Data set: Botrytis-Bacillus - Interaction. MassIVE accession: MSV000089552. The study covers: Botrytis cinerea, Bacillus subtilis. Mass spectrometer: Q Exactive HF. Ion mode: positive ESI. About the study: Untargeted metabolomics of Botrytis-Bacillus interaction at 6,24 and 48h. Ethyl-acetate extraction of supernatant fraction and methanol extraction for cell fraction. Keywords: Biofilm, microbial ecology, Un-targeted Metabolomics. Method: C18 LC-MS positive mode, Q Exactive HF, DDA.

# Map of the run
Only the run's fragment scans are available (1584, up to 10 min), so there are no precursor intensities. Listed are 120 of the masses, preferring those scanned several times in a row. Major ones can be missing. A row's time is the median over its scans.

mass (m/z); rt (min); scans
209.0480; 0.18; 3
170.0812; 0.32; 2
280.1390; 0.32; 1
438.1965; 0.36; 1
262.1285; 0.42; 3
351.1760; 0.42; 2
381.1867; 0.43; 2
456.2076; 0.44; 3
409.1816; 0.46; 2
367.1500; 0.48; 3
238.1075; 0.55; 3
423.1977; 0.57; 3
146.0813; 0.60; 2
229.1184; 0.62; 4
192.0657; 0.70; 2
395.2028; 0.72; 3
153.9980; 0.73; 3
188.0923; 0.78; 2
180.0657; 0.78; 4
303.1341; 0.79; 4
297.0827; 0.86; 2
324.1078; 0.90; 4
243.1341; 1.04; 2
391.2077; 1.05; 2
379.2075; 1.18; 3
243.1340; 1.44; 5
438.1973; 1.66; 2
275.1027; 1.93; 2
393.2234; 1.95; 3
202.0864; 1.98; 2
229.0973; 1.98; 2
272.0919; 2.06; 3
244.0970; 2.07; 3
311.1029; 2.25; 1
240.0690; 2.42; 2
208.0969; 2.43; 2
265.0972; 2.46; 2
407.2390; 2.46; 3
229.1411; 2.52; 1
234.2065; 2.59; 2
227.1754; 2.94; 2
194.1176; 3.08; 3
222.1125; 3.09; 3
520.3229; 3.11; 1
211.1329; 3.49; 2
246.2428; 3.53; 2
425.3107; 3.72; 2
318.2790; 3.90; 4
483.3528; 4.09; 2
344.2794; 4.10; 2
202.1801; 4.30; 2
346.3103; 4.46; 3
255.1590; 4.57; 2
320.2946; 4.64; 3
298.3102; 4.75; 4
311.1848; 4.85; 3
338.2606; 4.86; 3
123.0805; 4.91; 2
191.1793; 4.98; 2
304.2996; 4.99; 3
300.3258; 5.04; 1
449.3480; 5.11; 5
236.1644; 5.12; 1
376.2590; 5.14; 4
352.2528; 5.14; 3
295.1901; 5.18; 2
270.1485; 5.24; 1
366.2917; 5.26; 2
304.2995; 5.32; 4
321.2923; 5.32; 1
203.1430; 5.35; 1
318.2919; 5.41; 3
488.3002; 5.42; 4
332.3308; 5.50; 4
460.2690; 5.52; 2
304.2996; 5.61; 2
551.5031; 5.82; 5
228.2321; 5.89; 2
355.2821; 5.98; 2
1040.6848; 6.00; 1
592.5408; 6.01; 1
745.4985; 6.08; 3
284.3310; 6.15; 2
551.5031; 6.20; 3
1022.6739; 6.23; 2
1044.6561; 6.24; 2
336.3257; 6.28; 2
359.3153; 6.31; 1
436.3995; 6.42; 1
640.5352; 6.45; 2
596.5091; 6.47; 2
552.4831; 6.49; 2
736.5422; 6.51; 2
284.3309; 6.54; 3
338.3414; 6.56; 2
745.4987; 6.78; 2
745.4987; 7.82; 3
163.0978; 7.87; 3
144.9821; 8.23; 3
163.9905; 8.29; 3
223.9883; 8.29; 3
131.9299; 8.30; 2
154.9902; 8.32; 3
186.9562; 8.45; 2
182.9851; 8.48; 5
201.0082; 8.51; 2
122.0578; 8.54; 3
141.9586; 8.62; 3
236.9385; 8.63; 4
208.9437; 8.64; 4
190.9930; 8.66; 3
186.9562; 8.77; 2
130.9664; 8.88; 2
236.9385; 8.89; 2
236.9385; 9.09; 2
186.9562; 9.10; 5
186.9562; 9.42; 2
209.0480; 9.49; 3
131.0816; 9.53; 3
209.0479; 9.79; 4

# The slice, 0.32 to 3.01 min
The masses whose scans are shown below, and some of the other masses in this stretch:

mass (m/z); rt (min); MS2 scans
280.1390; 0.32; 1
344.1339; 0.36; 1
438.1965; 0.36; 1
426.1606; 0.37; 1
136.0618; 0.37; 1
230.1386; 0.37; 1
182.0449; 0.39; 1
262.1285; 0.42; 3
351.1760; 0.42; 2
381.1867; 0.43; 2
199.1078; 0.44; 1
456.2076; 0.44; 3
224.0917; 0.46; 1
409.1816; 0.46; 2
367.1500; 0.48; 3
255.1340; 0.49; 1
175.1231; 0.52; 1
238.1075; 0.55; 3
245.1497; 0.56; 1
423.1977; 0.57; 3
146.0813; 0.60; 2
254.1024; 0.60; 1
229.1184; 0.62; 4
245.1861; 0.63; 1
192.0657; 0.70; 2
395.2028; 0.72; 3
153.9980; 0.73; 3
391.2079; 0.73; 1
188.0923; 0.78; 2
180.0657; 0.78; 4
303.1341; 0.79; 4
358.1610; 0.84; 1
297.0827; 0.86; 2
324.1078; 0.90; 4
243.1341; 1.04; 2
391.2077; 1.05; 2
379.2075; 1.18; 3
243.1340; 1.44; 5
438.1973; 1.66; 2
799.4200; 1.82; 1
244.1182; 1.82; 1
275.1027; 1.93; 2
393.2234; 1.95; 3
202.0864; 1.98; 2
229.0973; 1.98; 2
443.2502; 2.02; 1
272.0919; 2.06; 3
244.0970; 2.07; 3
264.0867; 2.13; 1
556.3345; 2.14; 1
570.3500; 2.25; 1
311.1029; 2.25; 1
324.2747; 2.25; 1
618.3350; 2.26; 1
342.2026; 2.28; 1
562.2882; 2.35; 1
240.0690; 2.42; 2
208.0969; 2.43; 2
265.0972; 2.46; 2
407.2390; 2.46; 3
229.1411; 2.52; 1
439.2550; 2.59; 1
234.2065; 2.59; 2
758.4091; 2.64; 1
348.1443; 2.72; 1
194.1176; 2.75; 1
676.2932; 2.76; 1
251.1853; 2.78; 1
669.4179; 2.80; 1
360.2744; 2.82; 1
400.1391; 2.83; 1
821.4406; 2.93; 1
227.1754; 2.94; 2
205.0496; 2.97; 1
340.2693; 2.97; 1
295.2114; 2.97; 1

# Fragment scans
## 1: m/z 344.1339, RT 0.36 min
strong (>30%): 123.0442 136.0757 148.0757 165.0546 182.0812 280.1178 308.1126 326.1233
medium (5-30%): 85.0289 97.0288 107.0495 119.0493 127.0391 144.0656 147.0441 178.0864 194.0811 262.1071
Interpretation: Likely formula C15H21NO8 ([M+H]+, ion C15H22NO8+). Likely class: Carboxylic acids and derivatives.
Peak formulas, by exact mass: 326.1233 C15H20NO7+ (H2O lost) | 308.1126 C15H18NO6+ (2 H2O lost) | 280.1178 C14H18NO5+ (CH2O2 + H2O lost) | 262.1071 C14H16NO4+ | 194.0811 C10H12NO3+ (C5H10O5 lost) | 182.0812 C9H12NO3+ (C6H10O5 lost) | 178.0864 C10H12NO2+ (C5H10O6 lost) | 165.0546 C9H9O3+ (C6H13NO5 lost) | 148.0757 C9H10NO+ (C6H12O7 lost) | 147.0441 C9H7O2+ (C6H15NO6 lost) | 144.0656 C6H10NO3+ | 136.0757 C8H10NO+ | 127.0391 C6H7O3+ | 123.0442 C7H7O2+ | 119.0493 C8H7O+ | 107.0495 C7H7O+ | 97.0288 C5H5O2+ | 85.0289 C4H5O2+
Candidates for C15H21NO8 [M+H]+, with the chance of each: 0.18 N-(1-deoxy-fructopyranos-1-yl)-tyrosine betaine, O=C(O)C(Cc1ccc(O)cc1)NCC1(O)OCC(O)C(O)C1O | 0.17 N-Fructosyl tyrosine, O=C(O)C(Cc1ccc(O)cc1)NCC1(O)OC(CO)C(O)C1O | 0.03 O=C(O)C(Cc1ccc(O)cc1)NCC(=O)C(O)C(O)C(O)CO | 0.62 other

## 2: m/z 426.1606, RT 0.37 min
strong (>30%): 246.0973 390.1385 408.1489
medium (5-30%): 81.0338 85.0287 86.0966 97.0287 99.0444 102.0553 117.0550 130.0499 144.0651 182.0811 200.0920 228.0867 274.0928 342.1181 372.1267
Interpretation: Composition C16H28NO12+; not identified further.
Peak formulas, by exact mass: 342.1181 C15H20NO8+ | 274.0928 C11H16NO7+ (C5H12O5 lost) | 246.0973 C10H16NO6+ (C6H12O6 lost) | 228.0867 C10H14NO5+ (C6H14O7 lost) | 200.0920 C9H14NO4+ | 182.0811 C9H12NO3+ | 144.0651 C6H10NO3+ | 130.0499 C5H8NO3+ | 117.0550 C5H9O3+ | 102.0553 C4H8NO2+ | 99.0444 C5H7O2+ | 97.0287 C5H5O2+ | 86.0966 C5H12N+ | 85.0287 C4H5O2+ | 81.0338 C5H5O+

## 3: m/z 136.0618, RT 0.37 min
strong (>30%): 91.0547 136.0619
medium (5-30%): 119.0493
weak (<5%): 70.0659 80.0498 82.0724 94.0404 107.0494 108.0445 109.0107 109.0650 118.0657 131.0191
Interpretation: Composition C5H6N5+; not identified further.

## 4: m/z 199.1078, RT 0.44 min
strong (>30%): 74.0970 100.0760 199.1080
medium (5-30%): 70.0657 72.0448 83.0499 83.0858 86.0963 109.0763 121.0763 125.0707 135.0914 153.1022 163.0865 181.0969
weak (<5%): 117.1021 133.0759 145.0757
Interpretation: Likely formula C9H14N2O3 ([M+H]+, ion C9H15N2O3+).
Peak formulas, by exact mass: 199.1080 precursor | 181.0969 C9H13N2O2+ (H2O lost) | 163.0865 C9H11N2O+ (2 H2O lost) | 153.1022 C8H13N2O+ (CH2O2 lost) | 135.0914 C8H11N2+ (CH2O2 + H2O lost) | 125.0707 C6H9N2O+ (C3H6O2 lost) | 121.0763 C7H9N2+ (C2H6O3 lost) | 117.1021 C5H13N2O+ (C4H2O2 lost) | 109.0763 C6H9N2+ (C3H6O3 lost) | 100.0760 C5H10NO+ (C4H5NO2 lost) | 86.0963 C5H12N+ (C4H3NO3 lost) | 83.0858 C6H11+ (C3H4N2O3 lost) | 83.0499 C5H7O+ (C4H8N2O2 lost) | 74.0970 C4H12N+ (C5H3NO3 lost) | 72.0448 C3H6NO+ (C6H9NO2 lost) | 70.0657 C4H8N+ (C5H7NO3 lost)
Candidates for C9H14N2O3 [M+H]+, with the chance of each: 0.28 2-Methyl-3-(2',3',4'-trihydroxybutyl)pyrazine, Cc1nccnc1CC(O)C(O)CO | 0.05 OCCc1cnc(CCO)c(CO)n1 (in silico) | 0.67 other

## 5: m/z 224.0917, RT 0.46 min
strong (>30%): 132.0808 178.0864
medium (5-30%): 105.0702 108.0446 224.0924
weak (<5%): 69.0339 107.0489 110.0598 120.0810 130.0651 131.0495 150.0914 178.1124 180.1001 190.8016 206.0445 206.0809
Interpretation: Tentatively 2-(carboxymethylamino)-3-phenylpropanoic acid, O=C(O)CNC(Cc1ccccc1)C(=O)O (C11H13NO4, [M+H]+). Likely class: Carboxylic acids and derivatives.
Peak formulas, by exact mass: 224.0924 precursor | 206.0809 C11H12NO3+ (H2O lost) | 178.0864 C10H12NO2+ (CH2O2 lost) | 132.0808 C9H10N+ (C2H4O4 lost) | 108.0446 C6H6NO+ (C5H8O3 lost) | 105.0702 C8H9+ (C3H5NO4 lost)
Candidates for C11H13NO4 [M+H]+, with the chance of each: 0.51 2-(carboxymethylamino)-3-phenylpropanoic acid, O=C(O)CNC(Cc1ccccc1)C(=O)O | 0.49 other

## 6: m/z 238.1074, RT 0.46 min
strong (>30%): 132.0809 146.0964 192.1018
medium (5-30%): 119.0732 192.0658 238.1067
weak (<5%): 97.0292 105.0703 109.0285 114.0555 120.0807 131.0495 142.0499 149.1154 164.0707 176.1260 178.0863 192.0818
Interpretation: Level 3: C12H15NO4 | [M+H]+ | CC(NC(Cc1ccccc1)C(=O)O)C(=O)O or isomer.
Peak formulas, by exact mass: 238.1067 precursor | 192.1018 C11H14NO2+ (CH2O2 lost) | 192.0658 C10H10NO3+ (C2H6O lost) | 146.0964 C10H12N+ (C2H4O4 lost) | 131.0495 C9H7O+ (C3H9NO3 lost) | 120.0807 C8H10N+ (C4H6O4 lost) | 105.0703 C8H9+ (C4H7NO4 lost)

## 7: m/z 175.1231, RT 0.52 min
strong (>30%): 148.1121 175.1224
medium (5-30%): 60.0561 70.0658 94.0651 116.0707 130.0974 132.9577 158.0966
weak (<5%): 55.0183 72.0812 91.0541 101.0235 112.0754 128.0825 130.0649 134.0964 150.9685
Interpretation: Composition C11H15N2+; not identified further.
Peak formulas, by exact mass: 175.1224 precursor | 158.0966 C11H12N+ (NH3 lost) | 148.1121 C10H14N+ (HCN lost) | 134.0964 C9H12N+ (C2H3N lost) | 130.0649 C9H8N+ (C2H7N lost) | 94.0651 C6H8N+ (C5H7N lost) | 91.0541 C7H7+ (C4H8N2 lost) | 72.0812 C4H10N+ (C7H5N lost) | 70.0658 C4H8N+ (C7H7N lost)

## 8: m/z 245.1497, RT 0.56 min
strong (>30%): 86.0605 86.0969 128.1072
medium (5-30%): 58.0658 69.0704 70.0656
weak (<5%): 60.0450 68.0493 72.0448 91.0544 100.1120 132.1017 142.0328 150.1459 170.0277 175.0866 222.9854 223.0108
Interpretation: Likely formula C11H20N2O4 ([M+H]+, ion C11H21N2O4+). Likely class: Carboxylic acids and derivatives.
Peak formulas, by exact mass: 128.1072 C7H14NO+ (C4H7NO3 lost) | 86.0969 C5H12N+ (C6H9NO4 lost) | 86.0605 C4H8NO+ (C7H13NO3 lost) | 70.0656 C4H8N+ (C7H13NO4 lost) | 69.0704 C5H9+ (C6H12N2O4 lost) | 58.0658 C3H8N+ (C8H13NO4 lost)

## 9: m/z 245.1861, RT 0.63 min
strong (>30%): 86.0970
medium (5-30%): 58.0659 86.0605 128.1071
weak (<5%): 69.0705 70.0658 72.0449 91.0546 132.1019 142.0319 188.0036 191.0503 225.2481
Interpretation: Likely formula C12H24N2O3 ([M+H]+, ion C12H25N2O3+). Likely class: Carboxylic acids and derivatives.
Peak formulas, by exact mass: 132.1019 C6H14NO2+ (C6H11NO lost) | 128.1071 C7H14NO+ (C5H11NO2 lost) | 86.0970 C5H12N+ (C7H13NO3 lost) | 86.0605 C4H8NO+ (C8H17NO2 lost) | 69.0705 C5H9+ (C7H16N2O3 lost) | 58.0659 C3H8N+ (C9H17NO3 lost)
Candidates for C12H24N2O3 [M+H]+, with the chance of each: 0.06 Isoleucylisoleucine, CCC(C)C(N)C(=O)NC(C(=O)O)C(C)CC | 0.05 Leucylleucine, CC(C)CC(N)C(=O)NC(CC(C)C)C(=O)O | 0.05 H-Leu-Ile-OH, CCC(C)C(NC(=O)C(N)CC(C)C)C(=O)O | 0.04 H-Ile-Leu-OH, CCC(C)C(N)C(=O)NC(CC(C)C)C(=O)O | 0.80 other

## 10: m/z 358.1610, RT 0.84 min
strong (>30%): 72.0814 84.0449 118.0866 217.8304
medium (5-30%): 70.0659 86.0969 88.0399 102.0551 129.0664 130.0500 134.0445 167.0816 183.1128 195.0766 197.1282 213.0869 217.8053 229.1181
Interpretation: Composition C15H24N3O7+; not identified further.
Peak formulas, by exact mass: 229.1181 C10H17N2O4+ (C5H7NO3 lost) | 213.0869 C9H13N2O4+ (C6H11NO3 lost) | 197.1282 C10H17N2O2+ (C5H7NO5 lost) | 195.0766 C9H11N2O3+ (C6H13NO4 lost) | 183.1128 C9H15N2O2+ (C6H9NO5 lost) | 167.0816 C8H11N2O2+ (C7H13NO5 lost) | 134.0445 C4H8NO4+ | 130.0500 C5H8NO3+ | 129.0664 C5H9N2O2+ | 118.0866 C5H12NO2+ | 102.0551 C4H8NO2+ | 88.0399 C3H6NO2+ | 86.0969 C5H12N+ | 84.0449 C4H6NO+ | 72.0814 C4H10N+ | 70.0659 C4H8N+

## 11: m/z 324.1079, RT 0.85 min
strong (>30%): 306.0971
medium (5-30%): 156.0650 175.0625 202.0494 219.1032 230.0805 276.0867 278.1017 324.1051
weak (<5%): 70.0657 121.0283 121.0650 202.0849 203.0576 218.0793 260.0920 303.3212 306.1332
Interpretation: Composition C15H18NO7+; not identified further.
Peak formulas, by exact mass: 324.1051 precursor | 306.0971 C15H16NO6+ (H2O lost) | 276.0867 C14H14NO5+ (CH4O2 lost) | 202.0494 C11H8NO3+ (C4H10O4 lost) | 156.0650 C7H10NO3+ (C8H8O4 lost) | 121.0283 C7H5O2+ | 70.0657 C4H8N+

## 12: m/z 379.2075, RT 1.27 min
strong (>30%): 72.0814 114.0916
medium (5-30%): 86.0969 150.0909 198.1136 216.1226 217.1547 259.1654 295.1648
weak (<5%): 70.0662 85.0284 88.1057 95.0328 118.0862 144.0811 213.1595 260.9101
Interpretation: Likely formula C16H30N2O8 ([M+H]+, ion C16H31N2O8+). Likely class: Carboxylic acids and derivatives.
Peak formulas, by exact mass: 259.1654 C12H23N2O4+ (C4H8O4 lost) | 217.1547 C10H21N2O3+ (C6H10O5 lost) | 216.1226 C10H18NO4+ (C6H13NO4 lost) | 198.1136 C10H16NO3+ (C6H15NO5 lost) | 150.0909 C9H12NO+ | 144.0811 C10H10N+ | 118.0862 C5H12NO2+ | 114.0916 C6H12NO+ | 86.0969 C5H12N+ | 72.0814 C4H10N+

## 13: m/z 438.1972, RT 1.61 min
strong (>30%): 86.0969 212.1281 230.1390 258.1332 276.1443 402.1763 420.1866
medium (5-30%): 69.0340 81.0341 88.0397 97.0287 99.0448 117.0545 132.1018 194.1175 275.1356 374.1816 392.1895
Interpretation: Composition C18H32NO11+; not identified further.
Peak formulas, by exact mass: 420.1866 C18H30NO10+ (H2O lost) | 402.1763 C18H28NO9+ (2 H2O lost) | 374.1816 C17H28NO8+ (CH2O2 + H2O lost) | 276.1443 C12H22NO6+ (C6H10O5 lost) | 230.1390 C11H20NO4+ | 212.1281 C11H18NO3+ | 194.1175 C11H16NO2+ | 132.1018 C6H14NO2+ | 117.0545 C5H9O3+ | 99.0448 C5H7O2+ | 97.0287 C5H5O2+ | 88.0397 C3H6NO2+ | 86.0969 C5H12N+ | 81.0341 C5H5O+ | 69.0340 C4H5O+

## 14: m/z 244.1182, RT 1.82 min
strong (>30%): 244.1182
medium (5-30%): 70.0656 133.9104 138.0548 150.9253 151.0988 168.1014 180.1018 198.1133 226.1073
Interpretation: Composition C11H18NO5+; not identified further.
Peak formulas, by exact mass: 244.1182 precursor | 226.1073 C11H16NO4+ (H2O lost) | 198.1133 C10H16NO3+ (CH2O2 lost) | 180.1018 C10H14NO2+ (CH2O2 + H2O lost) | 168.1014 C9H14NO2+ (C2H4O3 lost) | 151.0988 C9H13NO+• | 138.0548 C7H8NO2+ (C4H10O3 lost) | 70.0656 C4H8N+ (C7H10O5 lost)
Candidates for C11H17NO5 [M+H]+, with the chance of each: 0.11 CC(C)C(NC(=O)CC=CCC(=O)O)C(=O)O (in silico) | 0.89 other

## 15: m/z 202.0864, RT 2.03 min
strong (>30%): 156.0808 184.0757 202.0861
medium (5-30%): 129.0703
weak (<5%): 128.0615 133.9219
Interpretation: Precursor ion composition C12H12NO2+; no structure assigned.
Peak formulas, by exact mass: 202.0861 precursor | 184.0757 C12H10NO+ (H2O lost) | 156.0808 C11H10N+ (CH2O2 lost) | 129.0703 C10H9+ (C2H3NO2 lost)

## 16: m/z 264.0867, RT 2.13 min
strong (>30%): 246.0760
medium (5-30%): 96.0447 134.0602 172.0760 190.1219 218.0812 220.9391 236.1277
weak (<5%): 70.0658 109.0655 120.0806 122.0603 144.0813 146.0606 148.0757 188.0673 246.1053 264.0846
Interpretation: Likely formula C13H13NO5 ([M+H]+, ion C13H14NO5+).
Peak formulas, by exact mass: 264.0846 precursor | 246.0760 C13H12NO4+ (H2O lost) | 218.0812 C12H12NO3+ (CH2O2 lost) | 172.0760 C11H10NO+ (C2H4O4 lost) | 146.0606 C9H8NO+ (C4H6O4 lost) | 134.0602 C8H8NO+ (C5H6O4 lost) | 96.0447 C5H6NO+ (C8H8O4 lost) | 70.0658 C4H8N+ (C9H6O5 lost)

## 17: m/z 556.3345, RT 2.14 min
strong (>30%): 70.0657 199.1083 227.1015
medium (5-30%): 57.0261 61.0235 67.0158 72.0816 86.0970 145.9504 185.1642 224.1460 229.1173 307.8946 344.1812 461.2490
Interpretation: Likely formula C26H45N5O8 ([M+H]+, ion C26H46N5O8+).
Peak formulas, by exact mass: 227.1015 C8H13N5O3+• | 199.1083 C9H15N2O3+ | 86.0970 C5H12N+ | 72.0816 C4H10N+ | 70.0657 C4H8N+

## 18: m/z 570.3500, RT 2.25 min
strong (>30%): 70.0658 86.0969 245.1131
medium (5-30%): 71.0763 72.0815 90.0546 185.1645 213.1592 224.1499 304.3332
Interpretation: Composition C27H48N5O8+; not identified further. Likely class: Polypeptides.
Peak formulas, by exact mass: 245.1131 C10H17N2O5+ | 224.1499 C9H22NO5+ | 185.1645 C10H21N2O+ | 90.0546 C3H8NO2+ | 86.0969 C5H12N+ | 72.0815 C4H10N+ | 70.0658 C4H8N+

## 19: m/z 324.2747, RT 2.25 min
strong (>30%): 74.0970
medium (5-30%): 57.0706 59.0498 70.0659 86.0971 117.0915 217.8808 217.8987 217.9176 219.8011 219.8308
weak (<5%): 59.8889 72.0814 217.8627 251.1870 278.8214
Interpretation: Best ion formula, uncertain: C16H38NO5+.
Peak formulas, by exact mass: 117.0915 C6H13O2+ | 59.0498 C3H7O+ | 57.0706 C4H9+

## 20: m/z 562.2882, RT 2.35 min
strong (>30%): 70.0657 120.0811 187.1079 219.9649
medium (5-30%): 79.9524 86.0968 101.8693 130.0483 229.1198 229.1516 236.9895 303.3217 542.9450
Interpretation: Likely formula C27H39N5O8 ([M+H]+, ion C27H40N5O8+). Likely class: Polypeptides.
Peak formulas, by exact mass: 187.1079 C8H15N2O3+ | 120.0811 C8H10N+ | 86.0968 C5H12N+ | 70.0657 C4H8N+

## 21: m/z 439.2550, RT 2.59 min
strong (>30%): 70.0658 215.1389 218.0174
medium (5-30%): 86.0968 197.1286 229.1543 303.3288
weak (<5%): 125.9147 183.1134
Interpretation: Likely formula C21H34N4O6 ([M+H]+, ion C21H35N4O6+). Likely class: Polypeptides.
Peak formulas, by exact mass: 229.1543 C11H21N2O3+ | 215.1389 C10H19N2O3+ | 197.1286 C10H17N2O2+ | 183.1134 C9H15N2O2+ | 86.0968 C5H12N+ | 70.0658 C4H8N+
Candidates for C21H34N4O6 [M+H]+, with the chance of each: 0.07 CCC(C)C(NC(=O)C1CCC(=O)N1)C(=O)N1CCCC1C(=O)NC(C(=O)O)C(C)C (in silico) | 0.05 CC(C)CC(NC(=O)C1CCC(=O)N1)C(=O)N1CCCC1C(=O)NC(C(=O)O)C(C)C (in silico) | 0.88 other

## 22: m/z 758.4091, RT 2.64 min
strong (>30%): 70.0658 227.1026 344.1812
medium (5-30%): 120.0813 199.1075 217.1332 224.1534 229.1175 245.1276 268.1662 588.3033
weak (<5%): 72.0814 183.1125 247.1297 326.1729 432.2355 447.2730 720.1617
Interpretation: Likely formula C37H55N7O10 ([M+H]+, ion C37H56N7O10+). Likely class: Carboxylic acids and derivatives.
Peak formulas, by exact mass: 588.3033 C29H42N5O8+ (C8H14N2O2 lost) | 447.2730 C22H35N6O4+ | 268.1662 C13H22N3O3+ | 229.1175 C8H15N5O3+• | 227.1026 C10H15N2O4+ | 217.1332 C13H17N2O+ | 199.1075 C9H15N2O3+ | 120.0813 C8H10N+ | 72.0814 C4H10N+ | 70.0658 C4H8N+
Candidates for C37H55N7O10 [M+H]+, with the chance of each: 0.19 CC(NC(=O)C(N)C(C)C)C(=O)N1CCCC1C(=O)NC(Cc1ccccc1)C(=O)N1CCCC1C(=O)NC(CCC(=O)O)C(=O)NC(C(=O)O)C(C)C (in silico) | 0.81 other

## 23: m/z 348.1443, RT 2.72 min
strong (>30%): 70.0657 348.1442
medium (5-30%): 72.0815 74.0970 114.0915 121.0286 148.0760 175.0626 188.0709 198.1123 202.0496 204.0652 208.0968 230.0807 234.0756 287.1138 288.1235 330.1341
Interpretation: Likely formula C18H21NO6 ([M+H]+, ion C18H22NO6+).
Peak formulas, by exact mass: 348.1442 precursor | 330.1341 C18H20NO5+ (H2O lost) | 288.1235 C16H18NO4+ (C2H4O2 lost) | 234.0756 C12H12NO4+ (C6H10O2 lost) | 230.0807 C13H12NO3+ (C5H10O3 lost) | 208.0968 C11H14NO3+ (C7H8O3 lost) | 204.0652 C11H10NO3+ (C7H12O3 lost) | 202.0496 C11H8NO3+ (C7H14O3 lost) | 198.1123 C10H16NO3+ (C8H6O3 lost) | 188.0709 C11H10NO2+ (C7H12O4 lost) | 175.0626 C10H9NO2+• | 148.0760 C9H10NO+ | 121.0286 C7H5O2+ | 114.0915 C6H12NO+ | 74.0970 C4H12N+ | 72.0815 C4H10N+ | 70.0657 C4H8N+

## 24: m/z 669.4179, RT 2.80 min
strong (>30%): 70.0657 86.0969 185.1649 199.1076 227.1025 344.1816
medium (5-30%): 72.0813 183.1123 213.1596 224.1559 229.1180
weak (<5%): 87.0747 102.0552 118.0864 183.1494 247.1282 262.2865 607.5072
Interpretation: Small ions: 86.0969 C5H12N+, 72.0813 C4H10N+, 70.0657 C4H8N+. Often a marker: 86.0969 (leucine or isoleucine immonium), 70.0657 (proline immonium); isomers are possible.

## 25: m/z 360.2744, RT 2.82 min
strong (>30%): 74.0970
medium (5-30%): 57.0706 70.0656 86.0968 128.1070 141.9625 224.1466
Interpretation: Best ion formula, uncertain: C19H38NO5+.
Peak formulas, by exact mass: 128.1070 C7H14NO+ | 86.0968 C5H12N+ | 74.0970 C4H12N+ | 70.0656 C4H8N+ | 57.0706 C4H9+
Candidates for C19H37NO5 [M+H]+, with the chance of each: 0.17 CCN(CC)CCCCOC(C1COC(C)(C)O1)C1COC(C)(C)O1 | 0.83 other

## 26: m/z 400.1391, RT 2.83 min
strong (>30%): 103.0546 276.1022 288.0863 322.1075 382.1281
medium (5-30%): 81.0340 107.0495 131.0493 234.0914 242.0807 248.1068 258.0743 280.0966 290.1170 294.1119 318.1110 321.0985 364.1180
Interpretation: Likely formula C21H21NO7 ([M+H]+, ion C21H22NO7+).
Peak formulas, by exact mass: 382.1281 C21H20NO6+ (H2O lost) | 364.1180 C21H18NO5+ (2 H2O lost) | 322.1075 C19H16NO4+ (C2H6O3 lost) | 321.0985 C16H17O7+ (C5H5N lost) | 318.1110 C17H18O6+• | 288.0863 C15H14NO5+ (C6H8O2 lost) | 280.0966 C17H14NO3+ (C4H8O4 lost) | 276.1022 C18H14NO2+ (C3H8O5 lost) | 258.0743 C11H14O7+• | 248.1068 C17H14NO+ (C4H8O6 lost) | 234.0914 C16H12NO+ (C5H10O6 lost) | 131.0493 C9H7O+ | 107.0495 C7H7O+ | 103.0546 C8H7+ | 81.0340 C5H5O+

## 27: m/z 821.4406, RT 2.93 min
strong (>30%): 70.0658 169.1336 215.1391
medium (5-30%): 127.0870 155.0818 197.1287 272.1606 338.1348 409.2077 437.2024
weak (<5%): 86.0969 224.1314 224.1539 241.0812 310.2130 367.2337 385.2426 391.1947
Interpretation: Likely formula C38H60N8O12 ([M+H]+, ion C38H61N8O12+). Likely class: Polypeptides.
Peak formulas, by exact mass: 338.1348 C15H20N3O6+ | 272.1606 C12H22N3O4+ | 215.1391 C10H19N2O3+ | 197.1287 C10H17N2O2+ | 169.1336 C9H17N2O+ | 155.0818 C7H11N2O2+ | 127.0870 C6H11N2O+ | 86.0969 C5H12N+ | 70.0658 C4H8N+
Candidates for C38H60N8O12 [M+H]+, with the chance of each: 0.19 CC(C)CC(NC(=O)C(NC(=O)C1CCCN1C(=O)C(CCC(=O)O)NC(=O)C1CCC(=O)N1)C(C)C)C(=O)NCC(=O)N1CCCC1C(=O)NC(C(=O)O)C(C)C (in silico) | 0.81 other

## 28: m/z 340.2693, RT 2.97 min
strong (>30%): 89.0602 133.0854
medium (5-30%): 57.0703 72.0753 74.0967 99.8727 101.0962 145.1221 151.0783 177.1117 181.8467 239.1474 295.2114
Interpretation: Likely formula C16H34O6 ([M+NH4]+, ion C16H38NO6+). Likely class: Organooxygen compounds.
Peak formulas, by exact mass: 295.2114 C14H31O6+ (C2H7N lost) | 177.1117 C8H17O4+ | 145.1221 C8H17O2+ | 133.0854 C6H13O3+ | 101.0962 C6H13O+ | 89.0602 C4H9O2+ | 57.0703 C4H9+
Candidates for C16H34O6 [M+NH4]+, with the chance of each: 0.08 CCCCOCCOCCOCCOCCOCCOCC | 0.08 2-[2-[2-[2-(2-hexoxyethoxy)ethoxy]ethoxy]ethoxy]ethanol, CCCCCCOCCOCCOCCOCCOCCO | 0.84 other

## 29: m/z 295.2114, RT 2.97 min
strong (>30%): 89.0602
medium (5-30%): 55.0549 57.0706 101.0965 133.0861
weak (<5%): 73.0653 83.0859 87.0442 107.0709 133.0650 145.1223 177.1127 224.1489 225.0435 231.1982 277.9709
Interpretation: Composition C14H31O6+; not identified further. Likely class: Organooxygen compounds.
Peak formulas, by exact mass: 145.1223 C8H17O2+ (C6H14O4 lost) | 133.0861 C6H13O3+ (C8H18O3 lost) | 101.0965 C6H13O+ (C8H18O5 lost) | 89.0602 C4H9O2+ | 83.0859 C6H11+ | 73.0653 C4H9O+ | 57.0706 C4H9+ | 55.0549 C4H7+

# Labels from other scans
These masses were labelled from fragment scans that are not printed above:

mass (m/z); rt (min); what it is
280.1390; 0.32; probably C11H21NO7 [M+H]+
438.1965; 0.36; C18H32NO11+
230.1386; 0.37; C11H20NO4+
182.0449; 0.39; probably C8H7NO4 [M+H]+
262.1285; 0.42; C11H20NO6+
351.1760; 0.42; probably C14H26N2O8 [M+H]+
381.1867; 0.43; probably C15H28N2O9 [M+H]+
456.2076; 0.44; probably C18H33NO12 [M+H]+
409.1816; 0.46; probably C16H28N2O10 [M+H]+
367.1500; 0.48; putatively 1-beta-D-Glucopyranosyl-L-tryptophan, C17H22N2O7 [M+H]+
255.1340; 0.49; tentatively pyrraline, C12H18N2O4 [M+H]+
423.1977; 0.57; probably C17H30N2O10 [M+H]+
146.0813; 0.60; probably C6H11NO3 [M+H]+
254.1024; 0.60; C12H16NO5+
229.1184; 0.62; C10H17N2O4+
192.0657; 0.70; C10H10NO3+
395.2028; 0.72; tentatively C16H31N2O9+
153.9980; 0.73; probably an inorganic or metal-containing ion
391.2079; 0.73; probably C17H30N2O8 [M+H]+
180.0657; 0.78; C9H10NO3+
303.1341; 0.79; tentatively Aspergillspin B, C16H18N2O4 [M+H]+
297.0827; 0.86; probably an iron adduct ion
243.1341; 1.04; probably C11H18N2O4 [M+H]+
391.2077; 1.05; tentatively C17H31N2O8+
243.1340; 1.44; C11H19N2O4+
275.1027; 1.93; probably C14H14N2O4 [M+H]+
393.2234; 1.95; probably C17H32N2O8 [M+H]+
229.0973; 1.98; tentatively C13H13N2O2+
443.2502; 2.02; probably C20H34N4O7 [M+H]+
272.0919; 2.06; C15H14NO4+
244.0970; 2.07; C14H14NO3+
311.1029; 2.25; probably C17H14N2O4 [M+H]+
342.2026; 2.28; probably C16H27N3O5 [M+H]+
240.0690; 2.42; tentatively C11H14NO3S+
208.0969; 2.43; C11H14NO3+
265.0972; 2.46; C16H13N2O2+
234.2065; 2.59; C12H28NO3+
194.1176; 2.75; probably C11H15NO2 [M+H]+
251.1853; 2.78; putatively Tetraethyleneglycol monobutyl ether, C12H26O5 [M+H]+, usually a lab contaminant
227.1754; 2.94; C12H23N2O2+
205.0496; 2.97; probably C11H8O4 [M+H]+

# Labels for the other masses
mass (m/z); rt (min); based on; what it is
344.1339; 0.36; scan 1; probably C15H21NO8 [M+H]+
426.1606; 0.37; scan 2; C16H28NO12+
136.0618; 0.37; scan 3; probably C5H6N5+
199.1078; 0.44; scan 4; probably C9H14N2O3 [M+H]+
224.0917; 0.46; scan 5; tentatively 2-(carboxymethylamino)-3-phenylpropanoic acid, C11H13NO4 [M+H]+
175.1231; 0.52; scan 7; C11H15N2+
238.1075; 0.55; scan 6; tentatively CC(NC(Cc1ccccc1)C(=O)O)C(=O)O or an isomer, C12H15NO4 [M+H]+
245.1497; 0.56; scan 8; probably C11H20N2O4 [M+H]+
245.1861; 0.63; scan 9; probably C12H24N2O3 [M+H]+
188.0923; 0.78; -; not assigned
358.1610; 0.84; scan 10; C15H24N3O7+
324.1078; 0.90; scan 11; C15H18NO7+
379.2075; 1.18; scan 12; probably C16H30N2O8 [M+H]+
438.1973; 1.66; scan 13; C18H32NO11+
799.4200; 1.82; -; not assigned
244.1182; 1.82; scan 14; C11H18NO5+
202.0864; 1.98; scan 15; C12H12NO2+
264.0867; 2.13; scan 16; probably C13H13NO5 [M+H]+
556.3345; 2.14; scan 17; probably C26H45N5O8 [M+H]+
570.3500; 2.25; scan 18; C27H48N5O8+
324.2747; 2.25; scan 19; tentatively C16H38NO5+
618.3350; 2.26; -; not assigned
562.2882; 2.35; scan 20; probably C27H39N5O8 [M+H]+
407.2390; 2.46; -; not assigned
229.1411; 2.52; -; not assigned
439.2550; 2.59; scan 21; probably C21H34N4O6 [M+H]+
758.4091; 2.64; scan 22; probably C37H55N7O10 [M+H]+
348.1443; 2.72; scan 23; probably C18H21NO6 [M+H]+
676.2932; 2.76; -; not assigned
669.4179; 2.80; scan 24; not assigned
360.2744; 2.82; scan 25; tentatively C19H38NO5+
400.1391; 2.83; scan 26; probably C21H21NO7 [M+H]+
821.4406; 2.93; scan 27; probably C38H60N8O12 [M+H]+
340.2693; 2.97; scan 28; probably C16H34O6 [M+NH4]+
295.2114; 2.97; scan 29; C14H31O6+